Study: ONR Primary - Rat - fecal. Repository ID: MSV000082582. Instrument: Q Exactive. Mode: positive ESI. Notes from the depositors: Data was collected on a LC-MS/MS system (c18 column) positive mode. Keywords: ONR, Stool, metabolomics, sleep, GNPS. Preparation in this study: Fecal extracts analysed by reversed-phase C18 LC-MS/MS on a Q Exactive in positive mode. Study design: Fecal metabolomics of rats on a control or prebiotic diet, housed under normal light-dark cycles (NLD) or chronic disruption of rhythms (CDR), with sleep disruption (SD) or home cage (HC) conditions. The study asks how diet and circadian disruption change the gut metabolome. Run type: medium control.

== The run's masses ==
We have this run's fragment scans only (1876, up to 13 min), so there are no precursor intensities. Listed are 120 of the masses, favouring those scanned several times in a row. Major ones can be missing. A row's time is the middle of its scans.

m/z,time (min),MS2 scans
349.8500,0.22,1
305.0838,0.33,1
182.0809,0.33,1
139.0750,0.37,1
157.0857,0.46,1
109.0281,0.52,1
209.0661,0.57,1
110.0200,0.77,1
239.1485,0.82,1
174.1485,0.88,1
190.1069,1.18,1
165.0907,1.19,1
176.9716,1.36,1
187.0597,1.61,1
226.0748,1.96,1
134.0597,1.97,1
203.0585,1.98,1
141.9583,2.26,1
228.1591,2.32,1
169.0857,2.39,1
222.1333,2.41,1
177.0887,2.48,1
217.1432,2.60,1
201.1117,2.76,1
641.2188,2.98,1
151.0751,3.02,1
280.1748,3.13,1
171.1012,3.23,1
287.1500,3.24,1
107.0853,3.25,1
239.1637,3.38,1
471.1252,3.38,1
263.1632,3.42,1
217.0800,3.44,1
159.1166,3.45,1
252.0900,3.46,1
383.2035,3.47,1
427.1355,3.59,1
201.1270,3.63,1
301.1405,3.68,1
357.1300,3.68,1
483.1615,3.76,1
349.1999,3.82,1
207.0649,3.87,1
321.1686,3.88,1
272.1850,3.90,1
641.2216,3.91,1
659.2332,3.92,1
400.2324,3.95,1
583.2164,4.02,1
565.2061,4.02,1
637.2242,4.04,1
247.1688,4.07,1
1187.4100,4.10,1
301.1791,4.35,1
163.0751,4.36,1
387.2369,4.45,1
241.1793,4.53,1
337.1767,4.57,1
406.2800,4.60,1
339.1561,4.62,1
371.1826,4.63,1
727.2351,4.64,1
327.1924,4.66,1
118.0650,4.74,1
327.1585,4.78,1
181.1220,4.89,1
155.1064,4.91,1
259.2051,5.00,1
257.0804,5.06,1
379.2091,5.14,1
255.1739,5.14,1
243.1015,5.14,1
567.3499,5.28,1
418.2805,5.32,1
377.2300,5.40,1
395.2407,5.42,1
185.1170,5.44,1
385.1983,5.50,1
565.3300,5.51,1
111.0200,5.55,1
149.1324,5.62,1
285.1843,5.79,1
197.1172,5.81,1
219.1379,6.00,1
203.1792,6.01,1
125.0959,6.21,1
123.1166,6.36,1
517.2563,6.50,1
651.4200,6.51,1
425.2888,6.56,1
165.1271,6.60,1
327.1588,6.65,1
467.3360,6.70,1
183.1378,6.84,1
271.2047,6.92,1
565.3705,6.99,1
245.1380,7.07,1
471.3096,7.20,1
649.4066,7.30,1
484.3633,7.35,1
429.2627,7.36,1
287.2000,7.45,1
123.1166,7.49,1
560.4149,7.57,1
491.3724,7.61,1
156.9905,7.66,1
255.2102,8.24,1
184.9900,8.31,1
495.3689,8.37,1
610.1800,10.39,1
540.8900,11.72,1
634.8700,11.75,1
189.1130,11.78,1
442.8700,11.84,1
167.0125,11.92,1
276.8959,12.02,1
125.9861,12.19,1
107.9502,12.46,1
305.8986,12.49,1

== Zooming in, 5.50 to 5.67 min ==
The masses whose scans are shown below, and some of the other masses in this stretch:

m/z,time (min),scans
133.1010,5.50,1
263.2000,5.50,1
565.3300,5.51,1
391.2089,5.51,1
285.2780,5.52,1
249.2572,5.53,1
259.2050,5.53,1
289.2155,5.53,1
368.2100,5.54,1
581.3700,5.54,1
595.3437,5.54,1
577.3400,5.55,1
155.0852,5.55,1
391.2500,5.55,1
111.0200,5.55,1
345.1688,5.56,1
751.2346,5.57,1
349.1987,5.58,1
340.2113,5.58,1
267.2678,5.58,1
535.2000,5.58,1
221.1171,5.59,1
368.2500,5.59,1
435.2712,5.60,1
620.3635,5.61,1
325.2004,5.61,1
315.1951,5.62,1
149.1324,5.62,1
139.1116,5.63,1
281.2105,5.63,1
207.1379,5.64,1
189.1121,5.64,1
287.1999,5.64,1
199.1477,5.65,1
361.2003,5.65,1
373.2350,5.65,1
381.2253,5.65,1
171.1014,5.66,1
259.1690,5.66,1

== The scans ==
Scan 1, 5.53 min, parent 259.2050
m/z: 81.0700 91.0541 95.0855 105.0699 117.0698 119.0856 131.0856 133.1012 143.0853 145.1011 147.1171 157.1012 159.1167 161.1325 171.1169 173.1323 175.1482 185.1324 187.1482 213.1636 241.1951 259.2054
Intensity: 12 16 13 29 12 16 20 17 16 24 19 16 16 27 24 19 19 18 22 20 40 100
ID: Ion formula C18H27O+; adduct and structure open. (p = 1.00). Likely class: Fatty Acyls.
Assigned peaks:
  259.2054 = C18H27O+ precursor
  241.1951 = C18H25+ (H2O lost)
  213.1636 = C16H21+ (C2H6O lost)
  187.1482 = C14H19+ (C4H8O lost)
  185.1324 = C14H17+ (C4H10O lost)
  175.1482 = C13H19+ (C5H8O lost)
  173.1323 = C13H17+ (C5H10O lost)
  171.1169 = C13H15+ (C5H12O lost)
  161.1325 = C12H17+ (C6H10O lost)
  159.1167 = C12H15+
  157.1012 = C12H13+
  147.1171 = C11H15+
  145.1011 = C11H13+
  143.0853 = C11H11+
  133.1012 = C10H13+
  131.0856 = C10H11+
  119.0856 = C9H11+
  117.0698 = C9H9+
  105.0699 = C8H9+
  95.0855 = C7H11+
  91.0541 = C7H7+
  81.0700 = C6H9+

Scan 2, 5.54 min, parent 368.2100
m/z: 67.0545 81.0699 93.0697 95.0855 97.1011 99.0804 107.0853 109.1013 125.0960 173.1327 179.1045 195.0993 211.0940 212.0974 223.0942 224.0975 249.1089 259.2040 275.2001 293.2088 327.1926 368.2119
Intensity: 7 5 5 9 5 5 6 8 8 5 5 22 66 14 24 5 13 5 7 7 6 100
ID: By mass alone: 173.1327 C13H17+, 125.0960 C8H13O+, 109.1013 C8H13+, 107.0853 C8H11+, 99.0804 C6H11O+, 97.1011 C7H13+, 95.0855 C7H11+, 93.0697 C7H9+, 81.0699 C6H9+, 67.0545 C5H7+. No formula scored well. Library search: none.

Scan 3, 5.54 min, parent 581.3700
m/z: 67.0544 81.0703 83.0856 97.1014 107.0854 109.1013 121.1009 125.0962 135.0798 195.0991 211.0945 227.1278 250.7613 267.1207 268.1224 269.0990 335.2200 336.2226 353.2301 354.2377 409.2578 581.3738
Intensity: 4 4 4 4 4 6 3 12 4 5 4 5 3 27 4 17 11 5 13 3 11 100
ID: By mass alone: 125.0962 C8H13O+, 121.1009 C9H13+, 109.1013 C8H13+, 107.0854 C8H11+, 97.1014 C7H13+, 83.0856 C6H11+, 81.0703 C6H9+, 67.0544 C5H7+. No formula scored well. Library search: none.

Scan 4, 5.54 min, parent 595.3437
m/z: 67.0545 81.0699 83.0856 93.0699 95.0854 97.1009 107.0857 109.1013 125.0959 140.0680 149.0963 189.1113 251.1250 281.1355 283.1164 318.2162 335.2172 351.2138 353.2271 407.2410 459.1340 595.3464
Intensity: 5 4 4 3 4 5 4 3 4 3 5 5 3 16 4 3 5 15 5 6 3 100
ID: By mass alone: 149.0963 C10H13O+, 125.0959 C8H13O+, 109.1013 C8H13+, 107.0857 C8H11+, 97.1009 C7H13+, 95.0854 C7H11+, 93.0699 C7H9+, 83.0856 C6H11+, 81.0699 C6H9+, 67.0545 C5H7+. No formula scored well. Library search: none.

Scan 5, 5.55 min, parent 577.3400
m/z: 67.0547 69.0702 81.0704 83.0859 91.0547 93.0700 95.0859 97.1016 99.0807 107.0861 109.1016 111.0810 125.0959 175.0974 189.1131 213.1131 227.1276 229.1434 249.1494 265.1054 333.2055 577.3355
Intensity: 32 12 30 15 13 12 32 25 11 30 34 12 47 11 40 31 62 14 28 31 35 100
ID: By mass alone: 125.0959 C8H13O+, 109.1016 C8H13+, 99.0807 C6H11O+, 97.1016 C7H13+, 95.0859 C7H11+, 93.0700 C7H9+, 83.0859 C6H11+, 81.0704 C6H9+, 69.0702 C5H9+. No formula scored well. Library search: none.

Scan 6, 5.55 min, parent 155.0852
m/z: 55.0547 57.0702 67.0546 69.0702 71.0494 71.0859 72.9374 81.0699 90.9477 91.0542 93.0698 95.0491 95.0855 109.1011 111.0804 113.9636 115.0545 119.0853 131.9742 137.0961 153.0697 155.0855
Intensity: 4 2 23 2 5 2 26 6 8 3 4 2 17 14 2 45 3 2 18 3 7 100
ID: Best ion formula, uncertain: C12H11+.

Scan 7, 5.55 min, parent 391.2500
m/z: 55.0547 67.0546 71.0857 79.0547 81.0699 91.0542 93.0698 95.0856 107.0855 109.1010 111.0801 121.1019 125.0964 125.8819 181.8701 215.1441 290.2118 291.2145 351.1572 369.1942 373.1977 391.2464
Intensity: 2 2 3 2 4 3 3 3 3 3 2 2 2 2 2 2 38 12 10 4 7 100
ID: By mass alone: 125.0964 C8H13O+, 111.0801 C7H11O+, 109.1010 C8H13+, 107.0855 C8H11+, 95.0856 C7H11+, 93.0698 C7H9+, 91.0542 C7H7+, 81.0699 C6H9+, 71.0857 C5H11+, 67.0546 C5H7+. No formula scored well. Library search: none.

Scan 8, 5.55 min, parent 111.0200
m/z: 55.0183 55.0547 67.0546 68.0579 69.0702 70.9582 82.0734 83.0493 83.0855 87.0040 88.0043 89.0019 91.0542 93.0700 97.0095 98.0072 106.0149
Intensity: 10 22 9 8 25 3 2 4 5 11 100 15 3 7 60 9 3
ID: By mass alone: 55.0183 C3H3O+. No formula scored well. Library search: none.

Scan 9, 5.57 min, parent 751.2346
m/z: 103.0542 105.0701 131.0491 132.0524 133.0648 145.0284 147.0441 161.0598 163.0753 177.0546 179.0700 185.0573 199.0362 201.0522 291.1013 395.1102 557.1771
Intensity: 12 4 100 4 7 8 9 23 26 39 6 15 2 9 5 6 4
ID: C40H40NaO13+; most likely C40H40O13 as [M+Na]+. No structure assigned. (p = 0.92).
Assigned peaks:
  557.1771 = C30H30NaO9+
  395.1102 = C20H20NaO7+
  291.1013 = C19H15O3+
  201.0522 = C10H10NaO3+
  185.0573 = C10H10NaO2+
  179.0700 = C10H11O3+
  177.0546 = C10H9O3+
  163.0753 = C10H11O2+
  161.0598 = C10H9O2+
  147.0441 = C9H7O2+
  145.0284 = C9H5O2+
  133.0648 = C9H9O+
  131.0491 = C9H7O+
  105.0701 = C8H9+
  103.0542 = C8H7+
Structure candidates for C40H40O13 [M+Na]+, most likely first:
  COc1cc(C=CC(=O)OCC=Cc2ccc(OC(COC(=O)C=Cc3ccc(O)c(OC)c3)C(O)c3ccc(O)c(OC)c3)c(OC)c2)ccc1O (in silico) (19%)
  none of these (81%)

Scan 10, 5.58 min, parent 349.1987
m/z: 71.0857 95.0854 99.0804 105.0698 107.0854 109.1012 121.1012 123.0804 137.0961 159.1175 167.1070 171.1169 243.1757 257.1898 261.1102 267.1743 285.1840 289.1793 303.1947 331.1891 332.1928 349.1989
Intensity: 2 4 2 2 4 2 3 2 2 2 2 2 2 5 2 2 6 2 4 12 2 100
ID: Mass differences fit H2O to 331.1891, CH2O2 to 303.1947, CH2O2 + H2O to 285.1840. By mass alone: 171.1169 C13H15+, 167.1070 C10H15O2+, 137.0961 C9H13O+, 123.0804 C8H11O+, 121.1012 C9H13+, 109.1012 C8H13+, 107.0854 C8H11+, 105.0698 C8H9+, 99.0804 C6H11O+, 95.0854 C7H11+, 71.0857 C5H11+. No formula scored well. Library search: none.

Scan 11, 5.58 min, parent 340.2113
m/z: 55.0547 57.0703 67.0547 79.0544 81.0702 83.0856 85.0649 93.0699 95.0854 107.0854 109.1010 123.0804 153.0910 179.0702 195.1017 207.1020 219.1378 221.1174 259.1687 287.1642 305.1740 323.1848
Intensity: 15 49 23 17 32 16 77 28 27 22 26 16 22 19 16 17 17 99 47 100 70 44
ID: C18H30NO5+; most likely C18H26O5 as [M+NH4]+. No structure assigned. (p = 0.97).
Assigned peaks:
  323.1848 = C18H27O5+ (NH3 lost)
  305.1740 = C18H25O4+ (H2O + NH3 lost)
  287.1642 = C18H23O3+ (2 H2O + NH3 lost)
  259.1687 = C17H23O2+
  221.1174 = C13H17O3+
  219.1378 = C14H19O2+
  207.1020 = C12H15O3+
  195.1017 = C11H15O3+
  179.0702 = C10H11O3+
  153.0910 = C9H13O2+
  123.0804 = C8H11O+
  109.1010 = C8H13+
  107.0854 = C8H11+
  95.0854 = C7H11+
  93.0699 = C7H9+
  85.0649 = C5H9O+
  83.0856 = C6H11+
  81.0702 = C6H9+
  79.0544 = C6H7+
  67.0547 = C5H7+
  57.0703 = C4H9+
  55.0547 = C4H7+

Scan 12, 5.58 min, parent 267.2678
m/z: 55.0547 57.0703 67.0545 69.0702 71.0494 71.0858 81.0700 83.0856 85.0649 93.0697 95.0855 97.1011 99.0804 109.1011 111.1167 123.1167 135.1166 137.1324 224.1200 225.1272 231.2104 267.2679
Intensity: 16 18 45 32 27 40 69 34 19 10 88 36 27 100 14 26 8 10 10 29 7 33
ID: Ion formula C18H35O+; adduct and structure open. (p = 1.00). Likely class: Fatty Acyls.
Assigned peaks:
  267.2679 = C18H35O+ precursor
  137.1324 = C10H17+
  135.1166 = C10H15+
  123.1167 = C9H15+
  111.1167 = C8H15+
  109.1011 = C8H13+
  99.0804 = C6H11O+
  97.1011 = C7H13+
  95.0855 = C7H11+
  93.0697 = C7H9+
  85.0649 = C5H9O+
  83.0856 = C6H11+
  81.0700 = C6H9+
  71.0858 = C5H11+
  71.0494 = C4H7O+
  69.0702 = C5H9+
  67.0545 = C5H7+
  57.0703 = C4H9+
  55.0547 = C4H7+

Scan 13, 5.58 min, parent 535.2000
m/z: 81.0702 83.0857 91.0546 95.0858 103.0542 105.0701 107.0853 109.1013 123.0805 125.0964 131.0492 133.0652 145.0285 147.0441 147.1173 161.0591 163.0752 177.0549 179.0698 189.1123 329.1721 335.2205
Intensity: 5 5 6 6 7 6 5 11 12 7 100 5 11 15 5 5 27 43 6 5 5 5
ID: By mass alone: 147.1173 C11H15+, 125.0964 C8H13O+, 123.0805 C8H11O+, 109.1013 C8H13+, 107.0853 C8H11+, 105.0701 C8H9+, 103.0542 C8H7+, 95.0858 C7H11+, 91.0546 C7H7+, 83.0857 C6H11+, 81.0702 C6H9+. Ranked ion formulas (unconfirmed): C23H35O14+, score 0.48. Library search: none.

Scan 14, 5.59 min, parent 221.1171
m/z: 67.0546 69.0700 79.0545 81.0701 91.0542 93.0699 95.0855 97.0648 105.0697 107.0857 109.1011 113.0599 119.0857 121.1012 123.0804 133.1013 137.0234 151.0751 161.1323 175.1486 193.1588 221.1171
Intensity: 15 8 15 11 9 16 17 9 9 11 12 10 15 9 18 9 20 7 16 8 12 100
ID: Ion formula C13H17O3+; adduct and structure open. (p = 1.00).
Assigned peaks:
  221.1171 = C13H17O3+ precursor
  151.0751 = C9H11O2+ (C4H6O lost)
  137.0234 = C7H5O3+ (C6H12 lost)
  133.1013 = C10H13+ (C3H4O3 lost)
  123.0804 = C8H11O+ (C5H6O2 lost)
  121.1012 = C9H13+
  119.0857 = C9H11+
  113.0599 = C6H9O2+
  109.1011 = C8H13+
  107.0857 = C8H11+
  105.0697 = C8H9+
  97.0648 = C6H9O+
  95.0855 = C7H11+
  93.0699 = C7H9+
  91.0542 = C7H7+
  81.0701 = C6H9+
  79.0545 = C6H7+
  69.0700 = C5H9+
  67.0546 = C5H7+

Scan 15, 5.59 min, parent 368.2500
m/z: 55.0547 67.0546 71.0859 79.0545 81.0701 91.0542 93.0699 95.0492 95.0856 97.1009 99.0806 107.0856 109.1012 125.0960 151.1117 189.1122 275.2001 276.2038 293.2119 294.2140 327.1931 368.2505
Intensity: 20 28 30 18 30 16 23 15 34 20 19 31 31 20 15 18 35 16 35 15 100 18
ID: By mass alone: 151.1117 C10H15O+, 125.0960 C8H13O+, 109.1012 C8H13+, 107.0856 C8H11+, 99.0806 C6H11O+, 97.1009 C7H13+, 95.0856 C7H11+, 95.0492 C6H7O+, 93.0699 C7H9+, 91.0542 C7H7+, 81.0701 C6H9+, 79.0545 C6H7+, 71.0859 C5H11+, 67.0546 C5H7+, 55.0547 C4H7+. Possible markers: 91.0542 (benzyl or tropylium). No formula scored well. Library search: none.

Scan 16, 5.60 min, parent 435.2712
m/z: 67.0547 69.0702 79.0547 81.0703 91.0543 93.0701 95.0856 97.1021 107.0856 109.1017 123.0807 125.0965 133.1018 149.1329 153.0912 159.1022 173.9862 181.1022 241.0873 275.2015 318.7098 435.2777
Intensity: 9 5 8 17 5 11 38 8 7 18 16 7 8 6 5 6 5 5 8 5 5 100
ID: By mass alone: 153.0912 C9H13O2+, 149.1329 C11H17+, 125.0965 C8H13O+, 123.0807 C8H11O+, 107.0856 C8H11+, 95.0856 C7H11+, 93.0701 C7H9+, 91.0543 C7H7+, 81.0703 C6H9+, 79.0547 C6H7+, 69.0702 C5H9+. No formula scored well. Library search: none.

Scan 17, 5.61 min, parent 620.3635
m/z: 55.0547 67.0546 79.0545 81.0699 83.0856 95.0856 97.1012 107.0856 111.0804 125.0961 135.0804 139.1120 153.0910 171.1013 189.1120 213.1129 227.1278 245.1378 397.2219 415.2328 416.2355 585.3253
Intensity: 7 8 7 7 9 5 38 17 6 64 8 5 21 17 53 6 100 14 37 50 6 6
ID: Best ion formula, uncertain: C30H54NO12+.
Assigned peaks:
  585.3253 = C30H49O11+ (H2O + NH3 lost)
  415.2328 = C21H35O8+
  397.2219 = C21H33O7+
  245.1378 = C12H21O5+
  227.1278 = C12H19O4+
  213.1129 = C11H17O4+
  189.1120 = C9H17O4+
  171.1013 = C9H15O3+
  153.0910 = C9H13O2+
  139.1120 = C9H15O+
  135.0804 = C9H11O+
  125.0961 = C8H13O+
  111.0804 = C7H11O+
  107.0856 = C8H11+
  97.1012 = C7H13+
  95.0856 = C7H11+
  83.0856 = C6H11+
  81.0699 = C6H9+
  79.0545 = C6H7+
  67.0546 = C5H7+
  55.0547 = C4H7+

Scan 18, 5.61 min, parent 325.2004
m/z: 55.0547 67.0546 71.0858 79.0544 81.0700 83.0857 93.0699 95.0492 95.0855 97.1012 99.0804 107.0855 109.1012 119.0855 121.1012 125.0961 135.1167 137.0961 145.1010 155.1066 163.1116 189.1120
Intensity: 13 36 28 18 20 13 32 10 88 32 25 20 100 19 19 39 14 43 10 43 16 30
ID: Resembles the [M+H-H2O]+ spectrum of FA 18:3;O2 (m/z 293.2111); the precursor differs by +O2. Ion formula C18H29O5+. The scaffold is a hypothesis.
Assigned peaks:
  163.1116 = C11H15O+
  155.1066 = C9H15O2+
  145.1010 = C11H13+
  137.0961 = C9H13O+
  135.1167 = C10H15+
  125.0961 = C8H13O+
  121.1012 = C9H13+
  119.0855 = C9H11+
  109.1012 = C8H13+
  107.0855 = C8H11+
  97.1012 = C7H13+
  95.0855 = C7H11+
  95.0492 = C6H7O+
  93.0699 = C7H9+
  83.0857 = C6H11+
  81.0700 = C6H9+
  79.0544 = C6H7+
  67.0546 = C5H7+
  55.0547 = C4H7+

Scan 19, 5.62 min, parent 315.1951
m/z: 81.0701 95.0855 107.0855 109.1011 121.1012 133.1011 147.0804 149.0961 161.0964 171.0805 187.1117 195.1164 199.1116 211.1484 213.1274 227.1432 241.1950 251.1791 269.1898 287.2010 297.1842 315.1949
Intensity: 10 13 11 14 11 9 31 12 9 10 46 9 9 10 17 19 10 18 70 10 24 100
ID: Ion formula C20H27O3+; adduct and structure open. (p = 1.00). Likely class: Prenol lipids.
Assigned peaks:
  315.1949 = C20H27O3+ precursor
  297.1842 = C20H25O2+ (H2O lost)
  287.2010 = C19H27O2+ (CO lost)
  269.1898 = C19H25O+ (CH2O2 lost)
  251.1791 = C19H23+ (CH2O2 + H2O lost)
  241.1950 = C18H25+ (C2H2O3 lost)
  227.1432 = C16H19O+ (C4H8O2 lost)
  213.1274 = C15H17O+
  211.1484 = C16H19+
  199.1116 = C14H15O+
  195.1164 = C15H15+
  187.1117 = C13H15O+
  171.0805 = C12H11O+
  161.0964 = C11H13O+
  149.0961 = C10H13O+
  147.0804 = C10H11O+
  133.1011 = C10H13+
  121.1012 = C9H13+
  109.1011 = C8H13+
  107.0855 = C8H11+
  95.0855 = C7H11+
  81.0701 = C6H9+

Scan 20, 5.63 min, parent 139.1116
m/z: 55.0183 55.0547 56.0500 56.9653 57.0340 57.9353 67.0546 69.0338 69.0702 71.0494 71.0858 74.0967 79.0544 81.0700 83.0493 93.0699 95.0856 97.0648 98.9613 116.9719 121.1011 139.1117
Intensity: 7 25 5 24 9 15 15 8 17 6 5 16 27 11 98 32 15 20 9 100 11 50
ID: C9H15O+; most likely C9H14O as [M+H]+. No structure assigned. (p = 0.71).
Assigned peaks:
  139.1117 = C9H15O+ precursor
  121.1011 = C9H13+ (H2O lost)
  97.0648 = C6H9O+ (C3H6 lost)
  95.0856 = C7H11+ (C2H4O lost)
  93.0699 = C7H9+ (C2H6O lost)
  83.0493 = C5H7O+ (C4H8 lost)
  81.0700 = C6H9+ (C3H6O lost)
  79.0544 = C6H7+ (C3H8O lost)
  71.0858 = C5H11+ (C4H4O lost)
  71.0494 = C4H7O+ (C5H8 lost)
  69.0702 = C5H9+ (C4H6O lost)
  69.0338 = C4H5O+ (C5H10 lost)
  67.0546 = C5H7+ (C4H8O lost)
  57.0340 = C3H5O+ (C6H10 lost)
  55.0547 = C4H7+ (C5H8O lost)
  55.0183 = C3H3O+ (C6H12 lost)
Structure candidates for C9H14O [M+H]+, most likely first:
  2,4-Nonadienal, CCCCC=CC=CC=O (28%)
  7-methylocta-2,4-dienal, CC(C)CC=CC=CC=O (3%)
  none of these (69%)

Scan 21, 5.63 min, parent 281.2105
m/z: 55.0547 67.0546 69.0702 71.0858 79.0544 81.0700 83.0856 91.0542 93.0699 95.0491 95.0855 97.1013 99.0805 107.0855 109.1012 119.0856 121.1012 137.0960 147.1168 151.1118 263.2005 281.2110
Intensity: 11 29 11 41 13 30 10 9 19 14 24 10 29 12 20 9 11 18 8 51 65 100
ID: Level 3: related to FA 18:3;O, with -CH2 (-14.0157 Da). Likely C17H28O3, observed as [M+H]+. Suggests one CH2 fewer (demethylated form or lower homolog). The scaffold is a hypothesis.
Assigned peaks:
  281.2110 = C17H29O3+ precursor
  263.2005 = C17H27O2+ (H2O lost)
  151.1118 = C10H15O+
  147.1168 = C11H15+
  137.0960 = C9H13O+
  121.1012 = C9H13+
  119.0856 = C9H11+
  109.1012 = C8H13+
  107.0855 = C8H11+
  99.0805 = C6H11O+
  97.1013 = C7H13+
  95.0855 = C7H11+
  95.0491 = C6H7O+
  93.0699 = C7H9+
  91.0542 = C7H7+
  83.0856 = C6H11+
  81.0700 = C6H9+
  79.0544 = C6H7+
  71.0858 = C5H11+
  69.0702 = C5H9+
  67.0546 = C5H7+
  55.0547 = C4H7+

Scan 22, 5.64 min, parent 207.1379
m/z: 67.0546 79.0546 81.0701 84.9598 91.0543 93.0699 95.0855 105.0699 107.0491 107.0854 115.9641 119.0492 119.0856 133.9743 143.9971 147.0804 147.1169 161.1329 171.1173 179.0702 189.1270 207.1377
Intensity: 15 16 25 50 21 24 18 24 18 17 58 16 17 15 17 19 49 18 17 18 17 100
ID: Best ion formula, uncertain: C13H19O2+. (p = 0.79).
Assigned peaks:
  207.1377 = C13H19O2+ precursor
  189.1270 = C13H17O+ (H2O lost)
  171.1173 = C13H15+ (2 H2O lost)
  161.1329 = C12H17+ (CH2O2 lost)
  147.1169 = C11H15+ (C2H4O2 lost)
  147.0804 = C10H11O+ (C3H8O lost)
  119.0856 = C9H11+ (C4H8O2 lost)
  119.0492 = C8H7O+ (C5H12O lost)
  107.0854 = C8H11+
  107.0491 = C7H7O+
  105.0699 = C8H9+
  95.0855 = C7H11+
  93.0699 = C7H9+
  91.0543 = C7H7+
  81.0701 = C6H9+
  79.0546 = C6H7+
  67.0546 = C5H7+

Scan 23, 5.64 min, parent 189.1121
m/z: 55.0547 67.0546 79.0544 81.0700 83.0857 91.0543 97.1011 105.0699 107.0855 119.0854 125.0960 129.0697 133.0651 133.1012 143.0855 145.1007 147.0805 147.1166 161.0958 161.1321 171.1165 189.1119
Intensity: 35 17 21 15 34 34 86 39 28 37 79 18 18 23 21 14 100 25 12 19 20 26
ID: Ion formula C9H17O4+; adduct and structure open. (p = 0.98).
Assigned peaks:
  189.1119 = C9H17O4+ precursor
  125.0960 = C8H13O+ (CH2O2 + H2O lost)
  107.0855 = C8H11+
  105.0699 = C8H9+
  97.1011 = C7H13+ (C2H4O4 lost)
  91.0543 = C7H7+
  83.0857 = C6H11+
  81.0700 = C6H9+
  79.0544 = C6H7+
  67.0546 = C5H7+
  55.0547 = C4H7+

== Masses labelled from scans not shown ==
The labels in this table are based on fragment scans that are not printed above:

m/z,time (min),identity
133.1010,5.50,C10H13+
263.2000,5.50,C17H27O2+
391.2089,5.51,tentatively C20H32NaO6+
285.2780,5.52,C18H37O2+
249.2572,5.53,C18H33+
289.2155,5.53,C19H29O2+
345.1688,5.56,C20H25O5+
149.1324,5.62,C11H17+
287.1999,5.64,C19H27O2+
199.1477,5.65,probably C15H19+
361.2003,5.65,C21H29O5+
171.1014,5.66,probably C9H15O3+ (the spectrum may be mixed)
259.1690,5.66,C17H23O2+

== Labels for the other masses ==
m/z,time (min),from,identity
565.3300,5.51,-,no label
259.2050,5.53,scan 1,C18H27O+
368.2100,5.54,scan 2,no label
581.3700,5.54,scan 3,no label
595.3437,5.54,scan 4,no label
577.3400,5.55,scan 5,no label
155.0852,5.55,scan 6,tentatively C12H11+
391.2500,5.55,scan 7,no label
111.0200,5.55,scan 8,no label
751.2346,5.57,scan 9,probably C40H40O13 [M+Na]+
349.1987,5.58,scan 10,no label
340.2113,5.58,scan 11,probably C18H26O5 [M+NH4]+
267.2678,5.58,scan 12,C18H35O+
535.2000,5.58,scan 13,no label
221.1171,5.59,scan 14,C13H17O3+
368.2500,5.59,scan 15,no label
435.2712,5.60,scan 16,no label
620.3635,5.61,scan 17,tentatively C30H54NO12+
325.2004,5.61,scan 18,C18H29O5+
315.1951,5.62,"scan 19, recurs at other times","C20H27O3+ (perhaps background, or a peak's tail)"
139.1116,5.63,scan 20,probably C9H14O [M+H]+
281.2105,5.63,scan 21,probably C17H28O3 [M+H]+
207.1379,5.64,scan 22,tentatively C13H19O2+
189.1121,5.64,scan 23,C9H17O4+
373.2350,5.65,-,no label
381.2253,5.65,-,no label